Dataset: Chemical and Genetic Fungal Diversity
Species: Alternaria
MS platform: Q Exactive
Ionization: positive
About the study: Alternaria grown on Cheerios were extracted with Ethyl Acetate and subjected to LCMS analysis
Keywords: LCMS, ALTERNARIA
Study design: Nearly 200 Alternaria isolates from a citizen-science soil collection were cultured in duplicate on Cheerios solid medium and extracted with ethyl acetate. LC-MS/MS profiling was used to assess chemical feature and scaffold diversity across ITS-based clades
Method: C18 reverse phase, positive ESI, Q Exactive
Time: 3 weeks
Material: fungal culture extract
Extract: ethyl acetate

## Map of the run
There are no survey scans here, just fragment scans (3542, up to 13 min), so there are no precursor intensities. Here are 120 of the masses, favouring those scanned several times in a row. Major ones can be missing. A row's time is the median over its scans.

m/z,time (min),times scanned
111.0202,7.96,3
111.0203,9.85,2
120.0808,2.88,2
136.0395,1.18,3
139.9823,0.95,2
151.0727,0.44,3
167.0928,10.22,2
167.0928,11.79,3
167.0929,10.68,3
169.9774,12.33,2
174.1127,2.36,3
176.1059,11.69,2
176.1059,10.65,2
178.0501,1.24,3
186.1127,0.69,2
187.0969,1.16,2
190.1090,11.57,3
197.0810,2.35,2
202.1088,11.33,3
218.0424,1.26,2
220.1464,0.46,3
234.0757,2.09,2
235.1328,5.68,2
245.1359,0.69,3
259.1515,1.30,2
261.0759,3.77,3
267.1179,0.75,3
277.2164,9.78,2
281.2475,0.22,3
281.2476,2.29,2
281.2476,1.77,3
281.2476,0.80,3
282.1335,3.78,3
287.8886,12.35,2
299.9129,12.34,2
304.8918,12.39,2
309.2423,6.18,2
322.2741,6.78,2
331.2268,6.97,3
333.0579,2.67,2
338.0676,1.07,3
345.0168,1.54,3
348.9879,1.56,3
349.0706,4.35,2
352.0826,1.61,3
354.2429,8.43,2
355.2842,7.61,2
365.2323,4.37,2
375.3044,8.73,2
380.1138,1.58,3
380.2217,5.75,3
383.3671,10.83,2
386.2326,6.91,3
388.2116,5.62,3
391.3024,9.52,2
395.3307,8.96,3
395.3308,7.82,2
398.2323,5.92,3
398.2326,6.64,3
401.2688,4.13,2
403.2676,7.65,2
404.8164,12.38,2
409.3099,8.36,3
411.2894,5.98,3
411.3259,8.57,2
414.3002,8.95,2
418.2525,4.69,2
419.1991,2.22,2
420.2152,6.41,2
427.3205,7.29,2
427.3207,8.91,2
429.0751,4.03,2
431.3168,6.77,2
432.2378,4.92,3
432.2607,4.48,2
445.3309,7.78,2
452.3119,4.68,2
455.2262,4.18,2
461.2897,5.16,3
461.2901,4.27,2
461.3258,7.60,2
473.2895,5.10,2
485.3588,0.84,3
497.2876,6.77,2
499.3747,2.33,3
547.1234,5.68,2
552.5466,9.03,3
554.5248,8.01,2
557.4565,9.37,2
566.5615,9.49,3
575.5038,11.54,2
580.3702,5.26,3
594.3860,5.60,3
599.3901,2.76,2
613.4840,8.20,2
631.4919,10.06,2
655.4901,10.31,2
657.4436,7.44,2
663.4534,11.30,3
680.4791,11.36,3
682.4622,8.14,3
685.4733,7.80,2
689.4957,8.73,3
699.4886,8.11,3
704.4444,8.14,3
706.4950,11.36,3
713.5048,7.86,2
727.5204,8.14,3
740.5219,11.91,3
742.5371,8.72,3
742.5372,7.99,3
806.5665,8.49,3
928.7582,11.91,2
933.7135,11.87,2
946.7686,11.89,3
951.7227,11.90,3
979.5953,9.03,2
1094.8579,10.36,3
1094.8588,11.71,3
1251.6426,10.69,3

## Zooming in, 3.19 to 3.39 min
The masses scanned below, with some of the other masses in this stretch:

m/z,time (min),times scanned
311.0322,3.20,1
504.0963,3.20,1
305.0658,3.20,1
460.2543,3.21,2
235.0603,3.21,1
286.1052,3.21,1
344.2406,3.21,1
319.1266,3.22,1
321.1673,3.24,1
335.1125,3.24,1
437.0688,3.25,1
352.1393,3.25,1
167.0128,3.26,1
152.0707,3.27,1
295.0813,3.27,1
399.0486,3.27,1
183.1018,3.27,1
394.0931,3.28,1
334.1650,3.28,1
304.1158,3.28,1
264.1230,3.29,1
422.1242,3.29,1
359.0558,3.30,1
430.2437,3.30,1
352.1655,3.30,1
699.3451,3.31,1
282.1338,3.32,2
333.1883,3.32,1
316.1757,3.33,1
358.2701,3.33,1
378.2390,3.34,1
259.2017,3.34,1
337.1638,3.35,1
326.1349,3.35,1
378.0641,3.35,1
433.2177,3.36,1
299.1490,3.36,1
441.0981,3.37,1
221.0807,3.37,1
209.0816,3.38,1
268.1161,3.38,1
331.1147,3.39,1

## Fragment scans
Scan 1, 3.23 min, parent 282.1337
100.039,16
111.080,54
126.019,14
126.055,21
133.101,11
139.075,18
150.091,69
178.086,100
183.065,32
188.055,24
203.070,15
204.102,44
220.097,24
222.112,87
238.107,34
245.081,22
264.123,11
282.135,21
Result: Ion C14H20NO5+, likely [M+H]+ of C14H19NO5; structure open.
Peaks: 100.039 = C4H6NO2+ | 111.080 = C7H11O+ | 126.019 = C5H4NO3+ | 126.055 = C6H8NO2+ | 133.101 = C10H13+ | 139.075 = C8H11O2+ | 150.091 = C9H12NO+ | 178.086 = C10H12NO2+ | 183.065 = C9H11O4+ (C5H9NO lost) | 188.055 = C7H10NO5+ (C7H10 lost) | 203.070 = C12H11O3+ | 204.102 = C12H14NO2+ (C2H6O3 lost) | 220.097 = C12H14NO3+ (C2H6O2 lost) | 222.112 = C12H16NO3+ (C2H4O2 lost) | 238.107 = C12H16NO4+ (C2H4O lost) | 264.123 = C14H18NO4+ (H2O lost) | 282.135 = C14H20NO5+ (precursor)

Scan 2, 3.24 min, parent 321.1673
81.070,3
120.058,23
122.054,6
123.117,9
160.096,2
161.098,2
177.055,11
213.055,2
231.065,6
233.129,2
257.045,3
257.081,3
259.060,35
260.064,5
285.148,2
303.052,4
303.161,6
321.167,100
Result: Tentative composition C16H26NaO5+. A better scan would help confirm this.

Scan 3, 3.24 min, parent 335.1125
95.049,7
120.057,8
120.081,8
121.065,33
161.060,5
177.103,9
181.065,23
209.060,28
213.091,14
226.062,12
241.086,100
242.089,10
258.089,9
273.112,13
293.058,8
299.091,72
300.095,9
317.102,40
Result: Ion C17H19O7+, likely [M+H]+ of C17H18O7; structure open.
Peaks: 95.049 = C6H7O+ | 121.065 = C8H9O+ | 161.060 = C10H9O2+ | 181.065 = C13H9O+ | 209.060 = C14H9O2+ | 213.091 = C14H13O2+ | 226.062 = C14H10O3+• | 241.086 = C15H13O3+ (C2H6O4 lost) | 273.112 = C16H17O4+ (CH2O3 lost) | 299.091 = C17H15O5+ (2 H2O lost) | 317.102 = C17H17O6+ (H2O lost)

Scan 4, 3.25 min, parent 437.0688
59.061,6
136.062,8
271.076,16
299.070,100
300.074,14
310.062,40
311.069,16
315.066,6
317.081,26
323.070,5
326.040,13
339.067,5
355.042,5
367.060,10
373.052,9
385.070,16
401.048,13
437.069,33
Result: Precursor loses 2 H2O to 401.048. Fragments with one fitting formula: 136.062 C5H6N5+, 59.061 C2H7N2+.

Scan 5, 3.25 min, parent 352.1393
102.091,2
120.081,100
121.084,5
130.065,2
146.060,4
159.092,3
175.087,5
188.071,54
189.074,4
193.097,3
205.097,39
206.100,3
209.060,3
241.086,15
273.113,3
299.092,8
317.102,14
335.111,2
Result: Elutes with scan 3, and together they fit one molecule, C17H18O7, as [M+H]+ there and [M+NH4]+ here. The ion is then C17H22NO7+.
Peaks: 188.071 = C11H10NO2+ | 241.086 = C15H13O3+ | 299.092 = C17H15O5+ (2 H2O + NH3 lost) | 317.102 = C17H17O6+ (H2O + NH3 lost)

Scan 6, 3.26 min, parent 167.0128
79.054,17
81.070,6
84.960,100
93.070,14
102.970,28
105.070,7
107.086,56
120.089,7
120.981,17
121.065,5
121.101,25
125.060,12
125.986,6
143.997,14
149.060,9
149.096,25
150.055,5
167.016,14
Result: Reads as inorganic or metal-containing ion. A better scan would help confirm this.

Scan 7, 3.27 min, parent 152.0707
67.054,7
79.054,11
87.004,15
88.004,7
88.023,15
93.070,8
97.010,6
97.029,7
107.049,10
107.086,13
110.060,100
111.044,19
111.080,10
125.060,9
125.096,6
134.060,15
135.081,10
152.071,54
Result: Ion C8H10NO2+, likely [M+H]+ of C8H9NO2; structure open.
Peaks: 67.054 = C5H7+ (C3H3NO2 lost) | 79.054 = C6H7+ (C2H3NO2 lost) | 93.070 = C7H9+ (CHNO2 lost) | 97.029 = C5H5O2+ (C3H5N lost) | 107.049 = C7H7O+ (CH3NO lost) | 110.060 = C6H8NO+ (C2H2O lost) | 111.044 = C6H7O2+ (C2H3N lost) | 125.060 = C7H9O2+ (HCN lost) | 134.060 = C8H8NO+ (H2O lost) | 152.071 = C8H10NO2+ (precursor)
Structure candidates for C8H9NO2 [M+H]+, most likely first: Acetaminophen, CC(=O)Nc1ccc(O)cc1 0.35 | 3-acetyl-6-methyl-3H-pyridin-2-one, CC(=O)C1C=CC(C)=NC1=O 0.07 | none of these 0.58

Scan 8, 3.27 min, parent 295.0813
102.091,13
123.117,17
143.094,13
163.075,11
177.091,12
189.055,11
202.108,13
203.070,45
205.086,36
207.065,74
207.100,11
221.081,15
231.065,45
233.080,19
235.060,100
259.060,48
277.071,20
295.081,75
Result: The ion is C14H15O7+.
Peaks: 163.075 = C10H11O2+ | 177.091 = C11H13O2+ | 189.055 = C11H9O3+ | 203.070 = C12H11O3+ (C2H4O4 lost) | 205.086 = C12H13O3+ (C2H2O4 lost) | 207.065 = C11H11O4+ (C3H4O3 lost) | 221.081 = C12H13O4+ (C2H2O3 lost) | 231.065 = C13H11O4+ (CH2O2 + H2O lost) | 235.060 = C12H11O5+ (C2H4O2 lost) | 259.060 = C14H11O5+ (2 H2O lost) | 277.071 = C14H13O6+ (H2O lost) | 295.081 = C14H15O7+ (precursor)

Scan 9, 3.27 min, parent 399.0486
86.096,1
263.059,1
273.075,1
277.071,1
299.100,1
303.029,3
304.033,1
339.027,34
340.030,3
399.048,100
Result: Ion C15H18Cl2N2NaO5+, likely [M+Na]+ of C15H18Cl2N2O5; structure open. This ion alone may not settle the call.
Peaks: 303.029 = C12H13Cl2N2O3+ (C3H5NaO2 lost) | 339.027 = C13H14Cl2N2NaO3+ (C2H4O2 lost) | 399.048 = C15H18Cl2N2NaO5+ (precursor)

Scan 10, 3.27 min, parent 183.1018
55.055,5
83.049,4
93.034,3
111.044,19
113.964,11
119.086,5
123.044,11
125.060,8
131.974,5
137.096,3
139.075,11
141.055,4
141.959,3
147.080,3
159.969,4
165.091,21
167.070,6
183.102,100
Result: The ion is C10H15O3+.
Peaks: 55.055 = C4H7+ | 83.049 = C5H7O+ | 93.034 = C6H5O+ (C4H10O2 lost) | 111.044 = C6H7O2+ (C4H8O lost) | 119.086 = C9H11+ (CH2O2 + H2O lost) | 123.044 = C7H7O2+ (C3H8O lost) | 125.060 = C7H9O2+ (C3H6O lost) | 137.096 = C9H13O+ (CH2O2 lost) | 139.075 = C8H11O2+ (C2H4O lost) | 141.055 = C7H9O3+ (C3H6 lost) | 147.080 = C10H11O+ (2 H2O lost) | 165.091 = C10H13O2+ (H2O lost) | 167.070 = C9H11O3+ (CH4 lost) | 183.102 = C10H15O3+ (precursor)

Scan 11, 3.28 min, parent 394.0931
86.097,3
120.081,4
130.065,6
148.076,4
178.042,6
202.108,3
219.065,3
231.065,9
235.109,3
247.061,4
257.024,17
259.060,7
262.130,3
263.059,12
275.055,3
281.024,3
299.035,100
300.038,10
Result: Elutes with scan 9, and the two masses fit one molecule, C15H18Cl2N2O5, as [M+Na]+ there and [M+NH4]+ here. So this ion is probably C15H22Cl2N3O5+.
Peaks: 120.081 = C8H10N+ | 130.065 = C9H8N+ | 148.076 = C9H10NO+ | 178.042 = C10H9ClN+ | 231.065 = C7H17Cl2N2O2+ | 247.061 = C7H17Cl2N2O3+ | 257.024 = C11H11Cl2N2O+ | 259.060 = C8H17Cl2N2O3+ | 263.059 = C13H12ClN2O2+ | 299.035 = C13H13Cl2N2O2+
Structure candidates for C15H18Cl2N2O5 [M+NH4]+, most likely first: CC(=O)Nc1ccc(C(O)C(COC(C)=O)NC(=O)C(Cl)Cl)cc1 (in silico) 0.20 | none of these 0.80

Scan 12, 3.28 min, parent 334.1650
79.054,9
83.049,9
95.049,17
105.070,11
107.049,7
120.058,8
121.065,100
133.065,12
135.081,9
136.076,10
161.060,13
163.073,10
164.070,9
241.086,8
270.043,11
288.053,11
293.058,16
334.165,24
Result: Ion C18H24NO5+, likely [M+H]+ of C18H23NO5; structure open.
Peaks: 79.054 = C6H7+ | 83.049 = C5H7O+ | 95.049 = C6H7O+ | 105.070 = C8H9+ | 107.049 = C7H7O+ | 121.065 = C8H9O+ | 133.065 = C9H9O+ | 135.081 = C9H11O+ | 136.076 = C8H10NO+ | 161.060 = C10H9O2+ | 164.070 = C9H10NO2+ | 241.086 = C15H13O3+ | 334.165 = C18H24NO5+ (precursor)

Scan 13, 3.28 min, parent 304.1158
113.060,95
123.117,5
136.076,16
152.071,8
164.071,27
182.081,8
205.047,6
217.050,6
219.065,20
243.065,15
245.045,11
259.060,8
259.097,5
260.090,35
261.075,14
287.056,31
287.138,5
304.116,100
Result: Elutes with scan 1, and the two masses fit one molecule, C14H19NO5, as [M+H]+ there and [M+Na]+ here. So this ion is probably C14H19NNaO5+.
Peaks: 113.060 = C6H9O2+ | 123.117 = C9H15+ | 136.076 = C8H10NO+ | 152.071 = C8H10NO2+ | 164.071 = C9H10NO2+ | 182.081 = C9H12NO3+ | 205.047 = C9H10NaO4+ (C5H9NO lost) | 217.050 = C12H9O4+ | 219.065 = C12H11O4+ | 260.090 = C12H15NNaO4+ (C2H4O lost) | 304.116 = C14H19NNaO5+ (precursor)

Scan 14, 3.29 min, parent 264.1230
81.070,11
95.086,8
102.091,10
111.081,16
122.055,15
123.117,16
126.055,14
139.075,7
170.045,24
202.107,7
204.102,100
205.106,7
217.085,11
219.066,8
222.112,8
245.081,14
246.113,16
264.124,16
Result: Appears at about the same time as scan 1, and the two masses fit one molecule, C14H19NO5, as [M+H]+ there and [M+H-H2O]+ here. That would make the ion C14H18NO4+.
Peaks: 81.070 = C6H9+ | 95.086 = C7H11+ | 102.091 = C5H12NO+ | 111.081 = C7H11O+ | 123.117 = C9H15+ | 126.055 = C6H8NO2+ | 139.075 = C8H11O2+ | 170.045 = C7H8NO4+ (C7H10 lost) | 204.102 = C12H14NO2+ (C2H4O2 lost) | 217.085 = C13H13O3+ (CH5NO lost) | 219.066 = C12H11O4+ (C2H7N lost) | 222.112 = C12H16NO3+ (C2H2O lost) | 246.113 = C14H16NO3+ (H2O lost) | 264.124 = C14H18NO4+ (precursor)

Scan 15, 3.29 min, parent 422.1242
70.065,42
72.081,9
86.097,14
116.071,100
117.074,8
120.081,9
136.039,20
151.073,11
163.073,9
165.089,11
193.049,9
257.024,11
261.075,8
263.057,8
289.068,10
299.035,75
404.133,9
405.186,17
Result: Fragments with one fitting formula: 120.081 C8H10N+, 116.071 C5H10NO2+, 86.097 C5H12N+, 72.081 C4H10N+, 70.065 C4H8N+. Tentative formulas, best first: C18H25NNaO7S+ 0.11.

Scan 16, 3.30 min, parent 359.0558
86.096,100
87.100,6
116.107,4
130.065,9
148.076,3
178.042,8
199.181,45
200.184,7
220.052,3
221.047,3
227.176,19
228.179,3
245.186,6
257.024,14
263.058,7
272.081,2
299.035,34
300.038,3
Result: Ion C15H17Cl2N2O4+, likely [M+H]+ of C15H16Cl2N2O4; structure open. A better scan would help confirm this.
Peaks: 86.096 = C5H12N+ | 130.065 = C9H8N+ | 178.042 = C10H9ClN+ | 257.024 = C11H11Cl2N2O+ | 263.058 = C13H12ClN2O2+ (C2H5ClO2 lost) | 299.035 = C13H13Cl2N2O2+ (C2H4O2 lost)

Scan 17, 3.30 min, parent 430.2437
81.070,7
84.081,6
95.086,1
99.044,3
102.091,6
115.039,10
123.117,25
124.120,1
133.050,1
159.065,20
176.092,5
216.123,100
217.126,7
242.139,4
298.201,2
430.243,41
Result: Likely COC(=O)CCC(=O)OCCN1C(C)(C)CC(OC(=O)CCC(=O)OC)CC1(C)C (C21H35NO8, [M+H]+). Likely class: Carboxylic acids and derivatives.
Peaks: 81.070 = C6H9+ | 84.081 = C5H10N+ tetrahydropyridinium (piperidine type) | 102.091 = C5H12NO+ | 115.039 = C5H7O3+ (piece *C(=O)CCC(=O)OC) | 123.117 = C9H15+ | 159.065 = C7H11O4+ (piece *CCOC(=O)CCC(=O)OC) | 176.092 = C7H14NO4+ | 216.123 = C10H18NO4+ | 242.139 = C12H20NO4+ | 430.243 = C21H36NO8+ (precursor)
Structure candidates for C21H35NO8 [M+H]+, most likely first: COC(=O)CCC(=O)OCCN1C(C)(C)CC(OC(=O)CCC(=O)OC)CC1(C)C 0.78 | none of these 0.22

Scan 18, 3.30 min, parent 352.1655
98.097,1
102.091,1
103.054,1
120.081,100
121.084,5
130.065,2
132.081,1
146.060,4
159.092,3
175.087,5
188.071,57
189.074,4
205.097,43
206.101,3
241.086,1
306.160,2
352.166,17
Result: [M+H]+, C20H21N3O3, NC(Cc1ccccc1)C(=O)NC(Cc1c[nH]c2ccccc12)C(=O)O, H-phe-trp-oh [level 2]. Class: Carboxylic acids and derivatives.
Peaks: 103.054 = C8H7+ | 120.081 = C8H10N+ phenylalanine immonium | 130.065 = C9H8N+ indolylmethyl (quinolinium) | 146.060 = C9H8NO+ | 159.092 = C10H11N2+ tryptophan immonium | 175.087 = C10H11N2O+ | 188.071 = C11H10NO2+ (piece *C(Cc1c[nH]c2ccccc12)C(=O)O) | 205.097 = C11H13N2O2+ (piece *NC(Cc1c[nH]c2ccccc12)C(=O)O) | 306.160 = C19H20N3O+ (CH2O2 lost) | 352.166 = C20H22N3O3+ (precursor)

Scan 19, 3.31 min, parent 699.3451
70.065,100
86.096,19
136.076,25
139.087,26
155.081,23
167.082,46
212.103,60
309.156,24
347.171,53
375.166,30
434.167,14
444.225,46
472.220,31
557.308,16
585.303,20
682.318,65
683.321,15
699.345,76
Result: Precursor loses NH3 to 682.318. Tentative formulas, best first: C32H51N4O13+ 0.57; C33H55N4O8S2+ 0.12. Under C32H51N4O13+: peaks explained: 682.318 C32H48N3O13+, 585.303 C28H45N2O11+, 557.308 C27H45N2O10+, 434.167 C18H28NO11+, 347.171 C17H23N4O4+, 309.156 C14H21N4O4+, 212.103 C9H14N3O3+, 167.082 C8H11N2O2+, 155.081 C7H11N2O2+, 139.087 C7H11N2O+, 136.076 C8H10NO+, 86.096 C5H12N+, 70.065 C4H8N+.

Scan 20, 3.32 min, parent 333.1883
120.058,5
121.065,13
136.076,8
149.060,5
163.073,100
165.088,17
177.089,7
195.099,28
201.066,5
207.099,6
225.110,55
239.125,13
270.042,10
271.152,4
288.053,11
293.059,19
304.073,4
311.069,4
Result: Ion C12H25N6O5+, likely [M+H]+ of C12H24N6O5; structure open.
Peaks: 121.065 = C8H9O+ | 136.076 = C8H10NO+ | 163.073 = C6H7N6+ | 165.088 = C6H9N6+ | 177.089 = C7H9N6+ | 239.125 = C9H15N6O2+
Structure candidates for C12H24N6O5 [M+H]+, most likely first: COCN(COC)c1nc(NCO)nc(N(COC)COC)n1 0.47 | COCNc1nc(N(CO)COC)nc(N(COC)COC)n1 0.30 | none of these 0.23

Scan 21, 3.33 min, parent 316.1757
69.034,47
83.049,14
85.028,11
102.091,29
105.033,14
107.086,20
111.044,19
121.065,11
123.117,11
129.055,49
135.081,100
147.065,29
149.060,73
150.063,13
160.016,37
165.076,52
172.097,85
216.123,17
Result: The ion is C15H26NO6+.
Peaks: 69.034 = C4H5O+ | 83.049 = C5H7O+ | 85.028 = C4H5O2+ | 105.033 = C7H5O+ | 107.086 = C8H11+ | 111.044 = C6H7O2+ | 121.065 = C8H9O+ | 123.117 = C9H15+ | 129.055 = C6H9O3+ | 135.081 = C9H11O+ | 147.065 = C6H11O4+ | 149.060 = C9H9O2+ | 165.076 = C6H13O5+ | 172.097 = C8H14NO3+ | 216.123 = C10H18NO4+

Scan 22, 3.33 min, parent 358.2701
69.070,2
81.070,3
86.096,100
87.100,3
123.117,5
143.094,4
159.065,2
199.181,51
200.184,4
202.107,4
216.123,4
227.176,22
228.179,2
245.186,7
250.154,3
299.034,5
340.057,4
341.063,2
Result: Ion C18H36N3O4+, likely [M+H]+ of C18H35N3O4; structure open.
Peaks: 86.096 = C5H12N+ | 123.117 = C9H15+ | 199.181 = C11H23N2O+ | 202.107 = C9H16NO4+ | 216.123 = C10H18NO4+ | 227.176 = C12H23N2O2+ | 245.186 = C12H25N2O3+
Structure candidates for C18H35N3O4 [M+H]+, most likely first: Leu-leu-leu, CC(C)CC(N)C(=O)NC(CC(C)C)C(=O)NC(CC(C)C)C(=O)O 0.15 | Ile-Ile-Ile, CCC(C)C(N)C(=O)NC(C(=O)NC(C(=O)O)C(C)CC)C(C)CC 0.04 | none of these 0.81

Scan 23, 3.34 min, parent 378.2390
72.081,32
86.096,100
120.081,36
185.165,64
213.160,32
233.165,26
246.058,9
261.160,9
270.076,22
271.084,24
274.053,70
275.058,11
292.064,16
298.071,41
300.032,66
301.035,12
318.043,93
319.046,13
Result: Ion C20H32N3O4+, likely [M+H]+ of C20H31N3O4; structure open. Much of the strong signal is not assigned to this ion.

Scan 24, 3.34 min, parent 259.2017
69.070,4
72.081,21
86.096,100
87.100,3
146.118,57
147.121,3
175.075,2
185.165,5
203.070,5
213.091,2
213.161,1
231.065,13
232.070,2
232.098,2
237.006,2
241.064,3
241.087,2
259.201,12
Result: Ion C13H27N2O3+, likely [M+H]+ of C13H26N2O3; structure open. Likely class: Carboxylic acids and derivatives.
Peaks: 69.070 = C5H9+ | 72.081 = C4H10N+ | 86.096 = C5H12N+ | 146.118 = C7H16NO2+ | 185.165 = C10H21N2O+ (C3H6O2 lost) | 259.201 = C13H27N2O3+ (precursor)
Structure candidates for C13H26N2O3 [M+H]+, most likely first: CCOC(=O)C(NC(=O)C(N)C(C)CC)C(C)C (in silico) 0.17 | none of these 0.83

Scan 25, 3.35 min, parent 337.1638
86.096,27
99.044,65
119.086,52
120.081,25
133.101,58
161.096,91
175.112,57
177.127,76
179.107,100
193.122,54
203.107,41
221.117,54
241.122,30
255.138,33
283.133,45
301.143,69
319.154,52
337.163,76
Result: Precursor loses H2O to 319.154, 2 H2O to 301.143, 3 H2O to 283.133, C6H10O5 to 175.112. Fragments with one fitting formula: 133.101 C10H13+, 120.081 C8H10N+, 119.086 C9H11+, 99.044 C5H7O2+, 86.096 C5H12N+.

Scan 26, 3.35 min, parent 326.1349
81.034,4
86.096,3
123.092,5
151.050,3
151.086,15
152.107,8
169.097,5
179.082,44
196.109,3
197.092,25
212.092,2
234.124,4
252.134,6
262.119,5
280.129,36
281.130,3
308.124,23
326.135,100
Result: Ion C14H20N3O6+, likely [M+H]+ of C14H19N3O6; structure open. Likely class: Carboxylic acids and derivatives.
Peaks: 81.034 = C5H5O+ | 86.096 = C5H12N+ | 123.092 = C7H11N2+ | 151.050 = C7H7N2O2+ | 151.086 = C8H11N2O+ | 152.107 = C9H14NO+ | 169.097 = C8H13N2O2+ | 179.082 = C9H11N2O2+ | 197.092 = C9H13N2O3+ | 212.092 = C10H14NO4+ | 234.124 = C12H16N3O2+ (C2H4O4 lost) | 252.134 = C12H18N3O3+ (C2H2O3 lost) | 262.119 = C13H16N3O3+ (CH2O2 + H2O lost) | 280.129 = C13H18N3O4+ (CH2O2 lost) | 308.124 = C14H18N3O5+ (H2O lost) | 326.135 = C14H20N3O6+ (precursor)

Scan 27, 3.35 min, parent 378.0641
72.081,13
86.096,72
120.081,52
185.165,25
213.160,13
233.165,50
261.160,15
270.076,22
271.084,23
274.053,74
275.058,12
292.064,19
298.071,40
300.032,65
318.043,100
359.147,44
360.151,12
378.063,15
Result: Tentative composition C17H16NO7S+.
Peaks: 120.081 = C8H10N+ | 270.076 = C15H12NO4+ | 271.084 = C15H13NO4+• | 274.053 = C14H12NO3S+ | 292.064 = C14H14NO4S+ (C3H2O3 lost) | 298.071 = C16H12NO5+ (CH4O2S lost) | 300.032 = C15H10NO4S+ (C2H6O3 lost) | 318.043 = C15H12NO5S+ (C2H4O2 lost) | 378.063 = C17H16NO7S+ (precursor)

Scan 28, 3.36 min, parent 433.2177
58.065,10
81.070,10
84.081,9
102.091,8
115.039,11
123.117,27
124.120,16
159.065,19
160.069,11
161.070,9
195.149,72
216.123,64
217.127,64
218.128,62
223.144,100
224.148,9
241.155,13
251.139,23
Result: Fragments with one fitting formula: 159.065 C7H11O4+, 123.117 C9H15+, 115.039 C5H7O3+, 102.091 C5H12NO+, 84.081 C5H10N+, 81.070 C6H9+, 58.065 C3H8N+.

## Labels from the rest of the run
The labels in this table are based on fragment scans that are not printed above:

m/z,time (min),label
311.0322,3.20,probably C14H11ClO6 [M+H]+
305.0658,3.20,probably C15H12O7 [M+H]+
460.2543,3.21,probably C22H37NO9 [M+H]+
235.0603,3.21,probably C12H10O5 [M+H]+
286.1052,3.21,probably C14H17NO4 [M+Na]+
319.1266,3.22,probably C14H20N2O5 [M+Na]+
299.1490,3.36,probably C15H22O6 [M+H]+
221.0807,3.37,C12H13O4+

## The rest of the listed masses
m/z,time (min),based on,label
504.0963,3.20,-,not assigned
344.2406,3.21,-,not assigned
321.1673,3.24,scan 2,tentatively C16H26NaO5+
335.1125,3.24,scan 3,probably C17H18O7 [M+H]+
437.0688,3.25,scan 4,not assigned
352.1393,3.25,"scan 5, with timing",probably [M+NH4]+ of the molecule that gives 335.1125 (C17H18O7)
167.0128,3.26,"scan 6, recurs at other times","probably an inorganic or metal-containing ion (perhaps background, or a peak's tail)"
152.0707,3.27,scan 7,probably C8H9NO2 [M+H]+
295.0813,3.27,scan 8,C14H15O7+
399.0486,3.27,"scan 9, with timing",probably [M+Na]+ of the molecule that gives 394.0931 (C15H18Cl2N2O5)
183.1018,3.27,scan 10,C10H15O3+
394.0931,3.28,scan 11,probably C15H18Cl2N2O5 [M+NH4]+
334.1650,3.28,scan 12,probably C18H23NO5 [M+H]+
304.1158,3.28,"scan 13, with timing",probably [M+Na]+ of the molecule that gives 282.1338 (C14H19NO5)
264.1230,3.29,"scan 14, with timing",probably [M+H-H2O]+ of the molecule that gives 282.1338 (C14H19NO5)
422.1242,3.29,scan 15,not assigned
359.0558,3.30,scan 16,probably C15H16Cl2N2O4 [M+H]+
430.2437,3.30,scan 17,"likely COC(=O)CCC(=O)OCCN1C(C)(C)CC(OC(=O)CCC(=O)OC)CC1(C)C, C21H35NO8 [M+H]+, usually a lab contaminant"
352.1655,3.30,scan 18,"putatively H-phe-trp-oh, C20H21N3O3 [M+H]+"
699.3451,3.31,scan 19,not assigned
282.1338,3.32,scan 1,probably C14H19NO5 [M+H]+
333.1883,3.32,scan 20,probably C12H24N6O5 [M+H]+
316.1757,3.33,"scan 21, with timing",probably [M+NH4]+ of the molecule that gives 299.1490 (C15H22O6)
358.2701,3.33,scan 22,probably C18H35N3O4 [M+H]+
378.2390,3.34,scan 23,probably C20H31N3O4 [M+H]+ (the spectrum may be mixed)
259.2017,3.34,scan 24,probably C13H26N2O3 [M+H]+
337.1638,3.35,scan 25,not assigned
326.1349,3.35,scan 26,probably C14H19N3O6 [M+H]+
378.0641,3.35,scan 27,tentatively C17H16NO7S+
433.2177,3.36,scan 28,not assigned
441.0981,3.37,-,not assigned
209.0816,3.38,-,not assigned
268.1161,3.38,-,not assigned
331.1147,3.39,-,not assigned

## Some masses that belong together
- At 3.24 min, 2 masses probably come from one molecule, C17H18O7: 335.1125 [M+H]+ and 352.1393 [M+NH4]+.
- At 3.28 min, 2 masses probably come from one molecule, C15H18Cl2N2O5: 394.0931 [M+NH4]+ and 399.0486 [M+Na]+.
- At 3.32 min, 3 masses probably come from one molecule, C14H19NO5: 282.1338 [M+H]+, 304.1158 [M+Na]+ and 264.1230 [M+H-H2O]+.
- At 3.36 min, 2 masses probably come from one molecule, C15H22O6: 299.1490 [M+H]+ and 316.1757 [M+NH4]+.